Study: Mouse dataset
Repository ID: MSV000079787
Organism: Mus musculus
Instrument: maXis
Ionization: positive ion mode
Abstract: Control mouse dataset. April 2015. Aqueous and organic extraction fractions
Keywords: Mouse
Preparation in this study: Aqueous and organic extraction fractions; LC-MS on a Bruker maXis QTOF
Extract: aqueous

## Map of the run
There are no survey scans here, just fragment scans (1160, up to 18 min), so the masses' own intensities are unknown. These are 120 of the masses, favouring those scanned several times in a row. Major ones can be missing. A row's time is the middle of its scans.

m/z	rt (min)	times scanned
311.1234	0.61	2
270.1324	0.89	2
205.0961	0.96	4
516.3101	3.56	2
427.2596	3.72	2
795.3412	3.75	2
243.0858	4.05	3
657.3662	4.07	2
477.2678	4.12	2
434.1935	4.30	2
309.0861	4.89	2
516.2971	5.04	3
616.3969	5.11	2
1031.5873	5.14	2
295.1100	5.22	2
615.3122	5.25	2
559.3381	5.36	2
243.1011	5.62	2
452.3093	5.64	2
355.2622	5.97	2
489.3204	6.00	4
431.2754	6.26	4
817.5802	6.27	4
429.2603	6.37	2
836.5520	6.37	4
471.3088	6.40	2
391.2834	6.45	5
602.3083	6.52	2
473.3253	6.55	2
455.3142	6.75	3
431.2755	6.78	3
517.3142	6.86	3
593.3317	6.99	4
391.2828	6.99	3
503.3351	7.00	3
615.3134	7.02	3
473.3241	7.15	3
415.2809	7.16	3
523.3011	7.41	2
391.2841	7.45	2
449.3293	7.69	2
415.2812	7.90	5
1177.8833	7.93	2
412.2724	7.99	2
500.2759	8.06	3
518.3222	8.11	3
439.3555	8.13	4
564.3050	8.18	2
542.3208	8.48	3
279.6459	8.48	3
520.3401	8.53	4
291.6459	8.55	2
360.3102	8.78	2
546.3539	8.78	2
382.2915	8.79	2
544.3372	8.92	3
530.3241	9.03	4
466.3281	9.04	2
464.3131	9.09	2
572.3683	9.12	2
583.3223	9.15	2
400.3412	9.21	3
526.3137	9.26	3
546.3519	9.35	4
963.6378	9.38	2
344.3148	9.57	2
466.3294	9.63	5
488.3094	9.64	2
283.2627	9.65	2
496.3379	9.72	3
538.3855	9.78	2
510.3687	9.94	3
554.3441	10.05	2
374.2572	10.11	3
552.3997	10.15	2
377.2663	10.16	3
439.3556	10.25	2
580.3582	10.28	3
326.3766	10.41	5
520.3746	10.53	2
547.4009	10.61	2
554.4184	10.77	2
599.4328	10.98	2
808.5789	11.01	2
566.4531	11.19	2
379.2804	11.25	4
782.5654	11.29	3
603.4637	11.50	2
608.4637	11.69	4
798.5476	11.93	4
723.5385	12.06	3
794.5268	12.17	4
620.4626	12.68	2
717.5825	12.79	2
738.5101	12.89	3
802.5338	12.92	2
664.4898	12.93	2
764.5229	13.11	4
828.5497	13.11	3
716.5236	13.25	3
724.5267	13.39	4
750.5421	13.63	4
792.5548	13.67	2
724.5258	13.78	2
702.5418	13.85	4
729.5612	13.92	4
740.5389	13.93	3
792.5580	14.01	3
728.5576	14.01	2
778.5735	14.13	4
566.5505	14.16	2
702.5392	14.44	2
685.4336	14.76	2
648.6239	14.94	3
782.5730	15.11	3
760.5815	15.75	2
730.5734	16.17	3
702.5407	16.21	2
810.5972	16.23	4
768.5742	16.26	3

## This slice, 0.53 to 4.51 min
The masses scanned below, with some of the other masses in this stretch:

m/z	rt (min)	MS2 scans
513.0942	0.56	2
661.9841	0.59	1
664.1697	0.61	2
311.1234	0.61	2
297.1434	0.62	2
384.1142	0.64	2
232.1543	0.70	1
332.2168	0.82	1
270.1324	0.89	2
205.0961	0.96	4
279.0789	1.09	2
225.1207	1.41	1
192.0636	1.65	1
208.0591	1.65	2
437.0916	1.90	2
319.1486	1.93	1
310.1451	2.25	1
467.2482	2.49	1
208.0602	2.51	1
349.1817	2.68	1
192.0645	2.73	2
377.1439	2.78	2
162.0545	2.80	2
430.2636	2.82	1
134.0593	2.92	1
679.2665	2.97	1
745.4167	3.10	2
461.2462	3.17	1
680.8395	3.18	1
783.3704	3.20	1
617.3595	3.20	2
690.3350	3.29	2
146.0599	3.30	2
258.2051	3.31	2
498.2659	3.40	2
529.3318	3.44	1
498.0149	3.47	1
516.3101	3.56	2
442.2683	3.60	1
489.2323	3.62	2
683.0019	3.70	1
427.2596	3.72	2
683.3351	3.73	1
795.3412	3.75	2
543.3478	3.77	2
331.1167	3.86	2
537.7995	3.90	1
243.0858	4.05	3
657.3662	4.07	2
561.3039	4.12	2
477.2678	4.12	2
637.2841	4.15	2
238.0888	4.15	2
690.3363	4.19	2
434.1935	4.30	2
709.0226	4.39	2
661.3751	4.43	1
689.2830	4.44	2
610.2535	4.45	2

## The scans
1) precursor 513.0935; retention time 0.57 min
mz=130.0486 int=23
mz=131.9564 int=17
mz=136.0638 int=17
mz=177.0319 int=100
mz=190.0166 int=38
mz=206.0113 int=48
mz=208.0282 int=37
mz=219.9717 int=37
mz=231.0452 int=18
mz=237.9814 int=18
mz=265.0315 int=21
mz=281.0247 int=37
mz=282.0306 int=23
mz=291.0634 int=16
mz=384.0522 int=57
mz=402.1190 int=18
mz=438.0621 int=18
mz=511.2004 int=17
Precursor loses C2H5NO2 to 438.0621, C5H7NO3 to 384.0522. No confident formula. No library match.

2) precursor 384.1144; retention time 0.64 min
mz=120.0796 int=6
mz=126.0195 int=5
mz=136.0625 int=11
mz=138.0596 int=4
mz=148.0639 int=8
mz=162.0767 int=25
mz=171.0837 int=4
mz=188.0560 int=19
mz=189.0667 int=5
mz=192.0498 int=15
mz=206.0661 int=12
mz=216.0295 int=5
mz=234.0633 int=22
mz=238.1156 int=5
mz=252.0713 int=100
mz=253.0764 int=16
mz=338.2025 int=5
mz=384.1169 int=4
Level 3: C14H17N5O8 | [M+H]+ | S-N6-succinyladenosine or isomer | O=C(O)CC(Nc1ncnc2c1ncn2C1OC(CO)C(O)C1O)C(=O)O. Class: Nucleosides, nucleotides, and analogues / Purine nucleosides.
Assigned peaks:
- 384.1169 = C14H18N5O8+ precursor
- 234.0633 = C11H10N2O4+•
- 192.0498 = C6H10NO6+

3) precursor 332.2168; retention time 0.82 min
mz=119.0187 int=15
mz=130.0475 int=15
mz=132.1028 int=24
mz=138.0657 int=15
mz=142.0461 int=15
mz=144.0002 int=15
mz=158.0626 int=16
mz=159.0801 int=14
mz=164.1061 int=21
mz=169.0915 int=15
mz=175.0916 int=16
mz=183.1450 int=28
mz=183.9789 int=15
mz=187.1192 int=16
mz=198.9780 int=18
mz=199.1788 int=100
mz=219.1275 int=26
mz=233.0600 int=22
Tentative composition C15H30N3O5+.

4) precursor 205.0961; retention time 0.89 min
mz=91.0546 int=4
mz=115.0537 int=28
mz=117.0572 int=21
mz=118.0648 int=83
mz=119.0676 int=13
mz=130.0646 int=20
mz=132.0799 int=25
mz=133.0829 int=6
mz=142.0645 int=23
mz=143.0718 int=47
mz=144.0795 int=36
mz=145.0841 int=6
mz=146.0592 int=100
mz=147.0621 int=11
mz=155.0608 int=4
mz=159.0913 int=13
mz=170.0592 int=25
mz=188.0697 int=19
Neutral formula C11H12N2O2 ([M+H]+); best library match Tryptophan, SMILES NC(Cc1c[nH]c2ccccc12)C(=O)O. Class: Organoheterocyclic compounds > Indoles and derivatives.
Assigned peaks:
- 188.0697 = C11H10NO2+ (NH3 lost)
- 170.0592 = C11H8NO+ (H2O + NH3 lost)
- 159.0913 = C10H11N2+ tryptophan immonium
- 146.0592 = C9H8NO+ (C2H5NO lost)
- 144.0795 = C10H10N+ (CH3NO2 lost)
- 143.0718 = C10H9N+•
- 142.0645 = C10H8N+ (CH5NO2 lost)
- 132.0799 = C9H10N+ (C2H3NO2 lost)
- 130.0646 = C9H8N+ indolylmethyl (quinolinium)
- 118.0648 = C8H8N+ (C3H5NO2 lost)
- 117.0572 = C8H7N+•
- 115.0537 = C9H7+ (C2H6N2O2 lost)
- 91.0546 = C7H7+

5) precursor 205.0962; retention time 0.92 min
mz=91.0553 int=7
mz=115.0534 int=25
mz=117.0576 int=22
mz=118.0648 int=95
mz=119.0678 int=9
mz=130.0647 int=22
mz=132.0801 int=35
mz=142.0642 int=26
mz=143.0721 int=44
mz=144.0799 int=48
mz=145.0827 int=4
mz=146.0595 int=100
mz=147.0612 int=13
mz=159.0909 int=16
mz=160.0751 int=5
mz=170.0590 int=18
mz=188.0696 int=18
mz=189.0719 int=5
Level 2: Tryptophan | C11H12N2O2 | [M+H]+ | NC(Cc1c[nH]c2ccccc12)C(=O)O. Belongs to Organoheterocyclic compounds / Indoles and derivatives.
Assigned peaks:
- 188.0696 = C11H10NO2+ (NH3 lost)
- 170.0590 = C11H8NO+ (H2O + NH3 lost)
- 159.0909 = C10H11N2+ tryptophan immonium
- 146.0595 = C9H8NO+ (C2H5NO lost)
- 144.0799 = C10H10N+ (CH3NO2 lost)
- 143.0721 = C10H9N+•
- 142.0642 = C10H8N+ (CH5NO2 lost)
- 132.0801 = C9H10N+ (C2H3NO2 lost)
- 130.0647 = C9H8N+ indolylmethyl (quinolinium)
- 118.0648 = C8H8N+ (C3H5NO2 lost)
- 117.0576 = C8H7N+•
- 115.0534 = C9H7+ (C2H6N2O2 lost)

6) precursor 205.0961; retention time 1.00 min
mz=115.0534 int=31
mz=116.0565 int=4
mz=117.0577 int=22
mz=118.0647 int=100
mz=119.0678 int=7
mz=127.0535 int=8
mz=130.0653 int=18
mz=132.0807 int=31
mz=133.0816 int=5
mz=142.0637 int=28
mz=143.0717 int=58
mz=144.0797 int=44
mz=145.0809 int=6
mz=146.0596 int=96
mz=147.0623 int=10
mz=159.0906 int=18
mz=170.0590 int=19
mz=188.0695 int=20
Neutral formula C11H12N2O2 ([M+H]+); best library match Tryptophan, SMILES NC(Cc1c[nH]c2ccccc12)C(=O)O. (Organoheterocyclic compounds > Indoles and derivatives).
Assigned peaks:
- 188.0695 = C11H10NO2+ (NH3 lost)
- 170.0590 = C11H8NO+ (H2O + NH3 lost)
- 159.0906 = C10H11N2+ tryptophan immonium
- 146.0596 = C9H8NO+ (C2H5NO lost)
- 144.0797 = C10H10N+ (CH3NO2 lost)
- 143.0717 = C10H9N+•
- 142.0637 = C10H8N+ (CH5NO2 lost)
- 132.0807 = C9H10N+ (C2H3NO2 lost)
- 130.0653 = C9H8N+ indolylmethyl (quinolinium)
- 127.0535 = C10H7+ (CH6N2O2 lost)
- 118.0647 = C8H8N+ (C3H5NO2 lost)
- 117.0577 = C8H7N+•
- 115.0534 = C9H7+ (C2H6N2O2 lost)

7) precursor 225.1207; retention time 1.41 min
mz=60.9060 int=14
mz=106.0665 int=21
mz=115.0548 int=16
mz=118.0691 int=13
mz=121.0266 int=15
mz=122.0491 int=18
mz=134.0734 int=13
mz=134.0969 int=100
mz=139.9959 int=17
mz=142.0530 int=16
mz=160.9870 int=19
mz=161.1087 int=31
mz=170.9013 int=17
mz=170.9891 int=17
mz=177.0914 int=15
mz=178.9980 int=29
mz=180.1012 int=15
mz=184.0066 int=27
No confident formula. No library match.

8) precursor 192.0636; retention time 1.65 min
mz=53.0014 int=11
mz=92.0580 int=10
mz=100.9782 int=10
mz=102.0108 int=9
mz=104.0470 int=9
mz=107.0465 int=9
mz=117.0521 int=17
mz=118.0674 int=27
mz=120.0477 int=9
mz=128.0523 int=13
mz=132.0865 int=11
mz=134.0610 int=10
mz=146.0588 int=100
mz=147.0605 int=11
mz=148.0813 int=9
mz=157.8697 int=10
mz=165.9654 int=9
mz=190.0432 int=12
Precursor loses CH2O2 to 146.0588. No confident formula. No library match.

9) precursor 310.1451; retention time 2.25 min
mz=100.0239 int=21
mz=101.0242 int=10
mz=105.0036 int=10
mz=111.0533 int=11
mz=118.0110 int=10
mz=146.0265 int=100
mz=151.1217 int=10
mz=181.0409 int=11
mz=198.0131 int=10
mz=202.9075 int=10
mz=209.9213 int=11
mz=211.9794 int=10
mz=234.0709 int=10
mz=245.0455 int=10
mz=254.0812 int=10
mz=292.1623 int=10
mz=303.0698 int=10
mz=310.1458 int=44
No confident formula. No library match.

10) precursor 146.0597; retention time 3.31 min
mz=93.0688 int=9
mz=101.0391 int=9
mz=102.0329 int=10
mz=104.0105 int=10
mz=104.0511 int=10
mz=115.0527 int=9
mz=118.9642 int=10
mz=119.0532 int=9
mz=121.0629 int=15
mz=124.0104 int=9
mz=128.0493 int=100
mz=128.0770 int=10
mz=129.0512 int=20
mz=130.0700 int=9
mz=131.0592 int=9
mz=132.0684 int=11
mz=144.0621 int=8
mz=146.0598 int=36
Composition C9H8NO+; not identified further. Confidence 0.99.
Assigned peaks:
- 146.0598 = C9H8NO+ precursor
- 128.0493 = C9H6N+ (H2O lost)
- 102.0329 = C7H4N+ (C2H4O lost)
- 101.0391 = C8H5+ (CH3NO lost)

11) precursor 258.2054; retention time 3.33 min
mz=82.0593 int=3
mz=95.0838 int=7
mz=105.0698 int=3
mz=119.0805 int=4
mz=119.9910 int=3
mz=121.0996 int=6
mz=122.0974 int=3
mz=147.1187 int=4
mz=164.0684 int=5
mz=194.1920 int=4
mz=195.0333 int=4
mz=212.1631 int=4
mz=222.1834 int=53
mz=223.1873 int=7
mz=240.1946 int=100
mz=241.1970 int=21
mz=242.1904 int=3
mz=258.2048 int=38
Ion C14H28NO3+, likely [M+H]+ of C14H27NO3; structure open. This scan alone may not settle the call. Confidence 0.74.
Assigned peaks:
- 258.2048 = C14H28NO3+ precursor
- 240.1946 = C14H26NO2+ (H2O lost)
- 222.1834 = C14H24NO+ (2 H2O lost)
- 212.1631 = C12H22NO2+ (C2H6O lost)

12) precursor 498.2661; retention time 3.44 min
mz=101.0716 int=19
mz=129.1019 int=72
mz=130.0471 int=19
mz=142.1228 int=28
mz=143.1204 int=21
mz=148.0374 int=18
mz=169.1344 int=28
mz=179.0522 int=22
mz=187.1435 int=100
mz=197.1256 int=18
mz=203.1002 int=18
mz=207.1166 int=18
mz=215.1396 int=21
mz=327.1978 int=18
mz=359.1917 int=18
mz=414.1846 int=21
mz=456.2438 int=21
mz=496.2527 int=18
By mass alone: 142.1228 C8H16NO+, 101.0716 C4H9N2O+. No confident formula. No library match.

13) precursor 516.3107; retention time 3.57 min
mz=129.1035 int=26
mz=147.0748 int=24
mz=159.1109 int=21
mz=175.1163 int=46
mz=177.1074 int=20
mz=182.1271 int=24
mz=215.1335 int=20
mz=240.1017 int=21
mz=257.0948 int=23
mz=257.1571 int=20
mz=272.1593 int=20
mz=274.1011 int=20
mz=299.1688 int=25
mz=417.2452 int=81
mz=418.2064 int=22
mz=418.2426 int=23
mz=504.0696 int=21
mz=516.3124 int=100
Ion C22H42N7O7+, likely [M+H]+ of C22H41N7O7; structure open. This scan alone may not settle the call. Confidence 0.71.
Assigned peaks:
- 516.3124 = C22H42N7O7+ precursor
- 418.2426 = C21H32N5O4+
- 417.2452 = C17H33N6O6+ (C5H9NO lost)
- 272.1593 = C12H22N3O4+
- 257.1571 = C6H21N6O5+
- 240.1017 = C15H14NO2+

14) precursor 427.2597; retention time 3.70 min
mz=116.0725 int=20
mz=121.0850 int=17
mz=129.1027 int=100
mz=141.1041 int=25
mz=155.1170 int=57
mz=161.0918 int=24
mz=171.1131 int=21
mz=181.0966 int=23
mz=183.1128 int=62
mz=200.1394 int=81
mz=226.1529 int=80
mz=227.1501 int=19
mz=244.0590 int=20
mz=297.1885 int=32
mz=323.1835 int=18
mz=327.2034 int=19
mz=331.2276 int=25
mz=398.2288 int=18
By mass alone: 129.1027 C6H13N2O+, 121.0850 C5H13O3+. No confident formula. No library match.

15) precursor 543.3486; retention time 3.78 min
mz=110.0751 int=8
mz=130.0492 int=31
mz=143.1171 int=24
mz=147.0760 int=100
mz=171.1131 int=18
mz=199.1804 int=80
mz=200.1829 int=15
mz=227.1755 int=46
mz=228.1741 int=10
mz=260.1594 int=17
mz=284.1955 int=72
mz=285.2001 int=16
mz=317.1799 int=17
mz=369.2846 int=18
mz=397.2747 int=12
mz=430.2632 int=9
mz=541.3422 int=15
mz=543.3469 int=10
Ion C25H47N6O7+, likely [M+H]+ of C25H46N6O7; structure open. Confidence 0.94.
Assigned peaks:
- 430.2632 = C19H36N5O6+
- 397.2747 = C15H37N6O6+
- 369.2846 = C19H37N4O3+
- 317.1799 = C13H25N4O5+
- 284.1955 = C14H26N3O3+
- 260.1594 = C11H22N3O4+
- 228.1741 = C16H22N+
- 227.1755 = C12H23N2O2+
- 199.1804 = C11H23N2O+
- 171.1131 = C8H15N2O2+
- 147.0760 = C5H11N2O3+
- 143.1171 = C7H15N2O+
- 130.0492 = C5H8NO3+

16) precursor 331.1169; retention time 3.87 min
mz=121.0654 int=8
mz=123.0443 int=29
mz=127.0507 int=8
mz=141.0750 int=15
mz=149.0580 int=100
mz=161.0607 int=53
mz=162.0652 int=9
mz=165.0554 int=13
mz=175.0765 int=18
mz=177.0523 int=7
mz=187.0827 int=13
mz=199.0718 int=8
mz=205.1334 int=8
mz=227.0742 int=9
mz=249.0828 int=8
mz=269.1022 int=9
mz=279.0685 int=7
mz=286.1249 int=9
Tentative composition C18H19O6+. This scan alone may not settle the call. Much of the strong signal is not assigned to this ion.

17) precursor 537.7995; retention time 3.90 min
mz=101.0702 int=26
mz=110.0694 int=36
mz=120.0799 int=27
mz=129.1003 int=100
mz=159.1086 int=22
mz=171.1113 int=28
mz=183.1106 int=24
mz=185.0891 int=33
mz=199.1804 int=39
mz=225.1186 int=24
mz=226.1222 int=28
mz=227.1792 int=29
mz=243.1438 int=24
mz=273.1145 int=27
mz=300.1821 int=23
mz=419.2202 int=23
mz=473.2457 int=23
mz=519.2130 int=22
By mass alone: 120.0799 C8H10N+, 101.0702 C4H9N2O+. No confident formula. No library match.

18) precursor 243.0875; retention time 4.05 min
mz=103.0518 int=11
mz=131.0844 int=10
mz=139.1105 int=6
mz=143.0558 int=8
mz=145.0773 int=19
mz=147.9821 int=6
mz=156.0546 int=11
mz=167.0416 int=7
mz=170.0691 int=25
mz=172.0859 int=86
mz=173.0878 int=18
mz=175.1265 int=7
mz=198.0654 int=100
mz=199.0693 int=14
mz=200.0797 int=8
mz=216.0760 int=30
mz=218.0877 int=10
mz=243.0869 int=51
[M+H]+ of C12H10N4O2, probably lumichrome, Cc1cc2nc3[nH]c(=O)[nH]c(=O)c3nc2cc1C. Confidence 0.88. Class: Pteridines and derivatives.
Possible structures for C12H10N4O2 [M+H]+ (probability):
- lumichrome, Cc1cc2nc3[nH]c(=O)[nH]c(=O)c3nc2cc1C, p=0.88
- other, p=0.12
Assigned peaks:
- 243.0869 = C12H11N4O2+ precursor
- 216.0760 = C11H10N3O2+ (HCN lost)
- 198.0654 = C11H8N3O+ (CH3NO lost)
- 172.0859 = C10H10N3+ (C2HNO2 lost)
- 156.0546 = C9H6N3+ (C3H5NO2 lost)
- 143.0558 = C4H7N4O2+
- 131.0844 = C10H11+

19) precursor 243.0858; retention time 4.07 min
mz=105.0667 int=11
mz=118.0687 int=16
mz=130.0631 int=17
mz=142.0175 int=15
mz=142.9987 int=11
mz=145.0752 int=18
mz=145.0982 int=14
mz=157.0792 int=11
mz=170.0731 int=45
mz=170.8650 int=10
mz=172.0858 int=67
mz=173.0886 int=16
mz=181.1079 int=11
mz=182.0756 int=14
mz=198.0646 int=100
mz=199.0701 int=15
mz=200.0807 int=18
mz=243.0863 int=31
Tentatively lumichrome, Cc1cc2nc3[nH]c(=O)[nH]c(=O)c3nc2cc1C (C12H10N4O2, [M+H]+).

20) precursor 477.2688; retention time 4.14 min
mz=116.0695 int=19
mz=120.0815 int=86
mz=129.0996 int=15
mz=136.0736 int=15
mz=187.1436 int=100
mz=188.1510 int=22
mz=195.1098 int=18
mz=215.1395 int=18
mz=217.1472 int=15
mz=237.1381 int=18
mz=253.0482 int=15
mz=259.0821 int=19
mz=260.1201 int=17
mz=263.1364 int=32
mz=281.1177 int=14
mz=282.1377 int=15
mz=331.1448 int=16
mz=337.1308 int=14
Tentative composition C24H37N4O6+. Confidence 0.56.
Assigned peaks:
- 331.1448 = C21H19N2O2+
- 282.1377 = C22H18+•
- 260.1201 = C19H16O+•
- 259.0821 = C12H11N4O3+
- 253.0482 = C15H9O4+
- 237.1381 = C16H17N2+
- 215.1395 = C10H19N2O3+
- 187.1436 = C9H19N2O2+
- 120.0815 = C8H10N+
- 116.0695 = C5H10NO2+

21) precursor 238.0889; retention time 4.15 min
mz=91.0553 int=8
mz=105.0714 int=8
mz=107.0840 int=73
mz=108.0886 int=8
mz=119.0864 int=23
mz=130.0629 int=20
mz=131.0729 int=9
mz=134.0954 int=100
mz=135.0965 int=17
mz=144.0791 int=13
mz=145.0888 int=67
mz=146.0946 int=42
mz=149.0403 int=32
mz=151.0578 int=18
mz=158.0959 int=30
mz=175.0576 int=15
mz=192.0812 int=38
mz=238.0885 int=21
By mass alone: 158.0959 C11H12N+, 134.0954 C9H12N+. No confident formula. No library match.

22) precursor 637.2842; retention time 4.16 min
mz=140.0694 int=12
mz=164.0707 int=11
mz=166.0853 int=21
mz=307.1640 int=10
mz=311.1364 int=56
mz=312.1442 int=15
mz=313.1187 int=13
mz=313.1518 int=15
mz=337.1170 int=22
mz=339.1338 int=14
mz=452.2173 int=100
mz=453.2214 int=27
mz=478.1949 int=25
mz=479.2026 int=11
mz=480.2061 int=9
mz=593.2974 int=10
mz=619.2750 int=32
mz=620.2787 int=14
Ion C33H41N4O9+, likely [M+H]+ of C33H40N4O9; structure open. Confidence 0.93.
Possible structures for C33H40N4O9 [M+H]+ (probability):
- CC1=C(CCC(=O)O)C(=Cc2[nH]c(CC3NC(=O)C(C(O)CO)=C3C)c(C)c2CCC(=O)O)N=C1C=C1NC(=O)C(C)=C1CCO (in silico), p=0.06
- Cc1c(C=O)[nH]c(Cc2[nH]c3c(c2C)C(=O)C(C(=O)O)C3c2[nH]c(CC3NC(=O)C(CO)C3C)c(C)c2CCC(=O)O)c1CCO (in silico), p=0.04
- other, p=0.90
Assigned peaks:
- 619.2750 = C33H39N4O8+ (H2O lost)
- 593.2974 = C32H41N4O7+ (CO2 lost)
- 478.1949 = C26H28N3O6+
- 452.2173 = C25H30N3O5+
- 339.1338 = C19H19N2O4+
- 337.1170 = C19H17N2O4+
- 313.1187 = C17H17N2O4+
- 312.1442 = C15H22NO6+
- 311.1364 = C18H19N2O3+
- 307.1640 = C16H23N2O4+
- 166.0853 = C9H12NO2+
- 164.0707 = C9H10NO2+
- 140.0694 = C7H10NO2+

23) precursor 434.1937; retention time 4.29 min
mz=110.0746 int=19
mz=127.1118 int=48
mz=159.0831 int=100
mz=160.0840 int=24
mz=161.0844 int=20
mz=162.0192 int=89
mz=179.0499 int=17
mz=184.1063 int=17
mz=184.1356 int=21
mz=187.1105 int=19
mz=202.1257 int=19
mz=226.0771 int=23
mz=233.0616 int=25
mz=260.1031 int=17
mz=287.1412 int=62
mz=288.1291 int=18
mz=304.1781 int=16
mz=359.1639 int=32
Ion C18H32N3O7S+, likely [M+H]+ of C18H31N3O7S; structure open. Confidence 0.85. Class: Carboxylic acids and derivatives. This scan alone may not settle the call.
Possible structures for C18H31N3O7S [M+H]+ (probability):
- CCCCCC(=O)CCSCC(NC(=O)CCC(N)C(=O)O)C(=O)NCC(=O)O (in silico), p=0.17
- other, p=0.83
Assigned peaks:
- 359.1639 = C16H27N2O5S+ (C2H5NO2 lost)
- 304.1781 = C17H24N2O3+•
- 287.1412 = C13H23N2O3S+
- 260.1031 = C15H16O4+•
- 233.0616 = C13H13O2S+
- 202.1257 = C10H20NOS+
- 187.1105 = C13H15O+
- 179.0499 = C8H9N3S+•
- 159.0831 = C8H15OS+
- 127.1118 = C8H15O+

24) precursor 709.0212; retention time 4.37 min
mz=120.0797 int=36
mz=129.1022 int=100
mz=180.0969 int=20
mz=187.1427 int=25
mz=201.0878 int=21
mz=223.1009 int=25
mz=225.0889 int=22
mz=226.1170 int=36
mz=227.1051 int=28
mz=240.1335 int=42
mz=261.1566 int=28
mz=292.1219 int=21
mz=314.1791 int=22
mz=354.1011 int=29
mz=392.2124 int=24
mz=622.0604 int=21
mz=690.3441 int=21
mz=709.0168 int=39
By mass alone: 129.1022 C6H13N2O+, 120.0797 C8H10N+. No confident formula. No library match.

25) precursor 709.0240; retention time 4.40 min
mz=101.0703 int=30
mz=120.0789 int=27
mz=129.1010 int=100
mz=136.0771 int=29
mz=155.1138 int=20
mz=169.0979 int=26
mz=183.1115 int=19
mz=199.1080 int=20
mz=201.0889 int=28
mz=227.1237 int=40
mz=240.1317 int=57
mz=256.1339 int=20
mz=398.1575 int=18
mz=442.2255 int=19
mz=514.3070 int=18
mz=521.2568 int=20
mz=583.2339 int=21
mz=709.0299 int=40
By mass alone: 101.0703 C4H9N2O+. No confident formula. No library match.

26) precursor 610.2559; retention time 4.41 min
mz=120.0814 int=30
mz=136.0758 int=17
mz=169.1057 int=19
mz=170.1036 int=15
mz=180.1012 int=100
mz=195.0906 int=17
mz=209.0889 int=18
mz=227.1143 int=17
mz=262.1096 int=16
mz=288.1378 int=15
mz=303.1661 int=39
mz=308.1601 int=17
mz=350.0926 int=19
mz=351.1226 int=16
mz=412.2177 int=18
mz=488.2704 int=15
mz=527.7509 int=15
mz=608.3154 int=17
By mass alone: 136.0758 C8H10NO+, 120.0814 C8H10N+. No confident formula. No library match.

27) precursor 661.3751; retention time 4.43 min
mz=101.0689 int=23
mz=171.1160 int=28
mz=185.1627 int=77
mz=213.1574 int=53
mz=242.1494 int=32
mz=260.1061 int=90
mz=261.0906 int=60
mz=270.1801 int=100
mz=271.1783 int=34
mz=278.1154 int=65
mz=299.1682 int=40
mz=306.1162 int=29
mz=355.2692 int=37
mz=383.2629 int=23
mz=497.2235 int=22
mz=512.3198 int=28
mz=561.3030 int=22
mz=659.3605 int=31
By mass alone: 171.1160 C13H15+. No confident formula. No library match.

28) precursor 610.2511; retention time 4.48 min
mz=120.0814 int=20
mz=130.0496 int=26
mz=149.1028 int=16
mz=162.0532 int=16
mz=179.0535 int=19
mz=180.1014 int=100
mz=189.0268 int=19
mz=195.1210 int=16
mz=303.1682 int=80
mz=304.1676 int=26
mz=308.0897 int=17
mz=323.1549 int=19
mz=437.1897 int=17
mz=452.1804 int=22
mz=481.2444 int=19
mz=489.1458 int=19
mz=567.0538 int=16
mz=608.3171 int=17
By mass alone: 130.0496 C5H8NO3+, 120.0814 C8H10N+. No confident formula. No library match.

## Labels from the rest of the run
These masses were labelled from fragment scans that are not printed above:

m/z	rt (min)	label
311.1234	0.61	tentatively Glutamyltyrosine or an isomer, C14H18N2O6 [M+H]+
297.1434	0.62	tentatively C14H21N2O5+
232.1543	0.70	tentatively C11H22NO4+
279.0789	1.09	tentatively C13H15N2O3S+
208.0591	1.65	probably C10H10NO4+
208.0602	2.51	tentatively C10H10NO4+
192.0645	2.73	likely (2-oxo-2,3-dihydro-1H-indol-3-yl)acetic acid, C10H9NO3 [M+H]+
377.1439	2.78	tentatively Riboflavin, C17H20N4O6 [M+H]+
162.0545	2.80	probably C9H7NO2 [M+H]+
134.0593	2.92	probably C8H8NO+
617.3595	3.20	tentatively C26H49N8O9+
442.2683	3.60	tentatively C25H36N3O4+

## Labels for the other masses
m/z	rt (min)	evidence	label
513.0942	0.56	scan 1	unknown
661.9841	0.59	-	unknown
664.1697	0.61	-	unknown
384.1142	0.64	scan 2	tentatively S-N6-succinyladenosine or an isomer, C14H17N5O8 [M+H]+
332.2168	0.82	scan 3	tentatively C15H30N3O5+
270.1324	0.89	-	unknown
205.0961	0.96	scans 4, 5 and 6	putatively Tryptophan, C11H12N2O2 [M+H]+
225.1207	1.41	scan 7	unknown
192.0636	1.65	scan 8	unknown
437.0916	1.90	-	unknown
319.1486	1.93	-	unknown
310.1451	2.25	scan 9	unknown
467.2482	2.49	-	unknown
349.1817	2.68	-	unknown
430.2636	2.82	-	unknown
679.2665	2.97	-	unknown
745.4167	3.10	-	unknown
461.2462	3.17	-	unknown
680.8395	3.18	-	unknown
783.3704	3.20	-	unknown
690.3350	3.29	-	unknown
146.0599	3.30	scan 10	C9H8NO+
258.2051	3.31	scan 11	probably C14H27NO3 [M+H]+
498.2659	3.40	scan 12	unknown
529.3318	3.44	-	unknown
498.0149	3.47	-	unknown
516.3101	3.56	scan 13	probably C22H41N7O7 [M+H]+
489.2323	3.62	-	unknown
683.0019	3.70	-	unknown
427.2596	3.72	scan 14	unknown
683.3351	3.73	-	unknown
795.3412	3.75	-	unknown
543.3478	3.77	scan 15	probably C25H46N6O7 [M+H]+
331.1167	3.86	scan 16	tentatively C18H19O6+ (the spectrum may be mixed)
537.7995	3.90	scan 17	unknown
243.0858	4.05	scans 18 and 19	likely lumichrome, C12H10N4O2 [M+H]+
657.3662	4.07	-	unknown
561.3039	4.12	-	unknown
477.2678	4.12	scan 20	tentatively C24H37N4O6+
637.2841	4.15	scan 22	probably C33H40N4O9 [M+H]+
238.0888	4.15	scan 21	unknown
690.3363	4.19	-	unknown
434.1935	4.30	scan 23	probably C18H31N3O7S [M+H]+
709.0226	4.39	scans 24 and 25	unknown
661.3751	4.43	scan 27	unknown
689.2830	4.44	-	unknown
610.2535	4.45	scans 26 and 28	unknown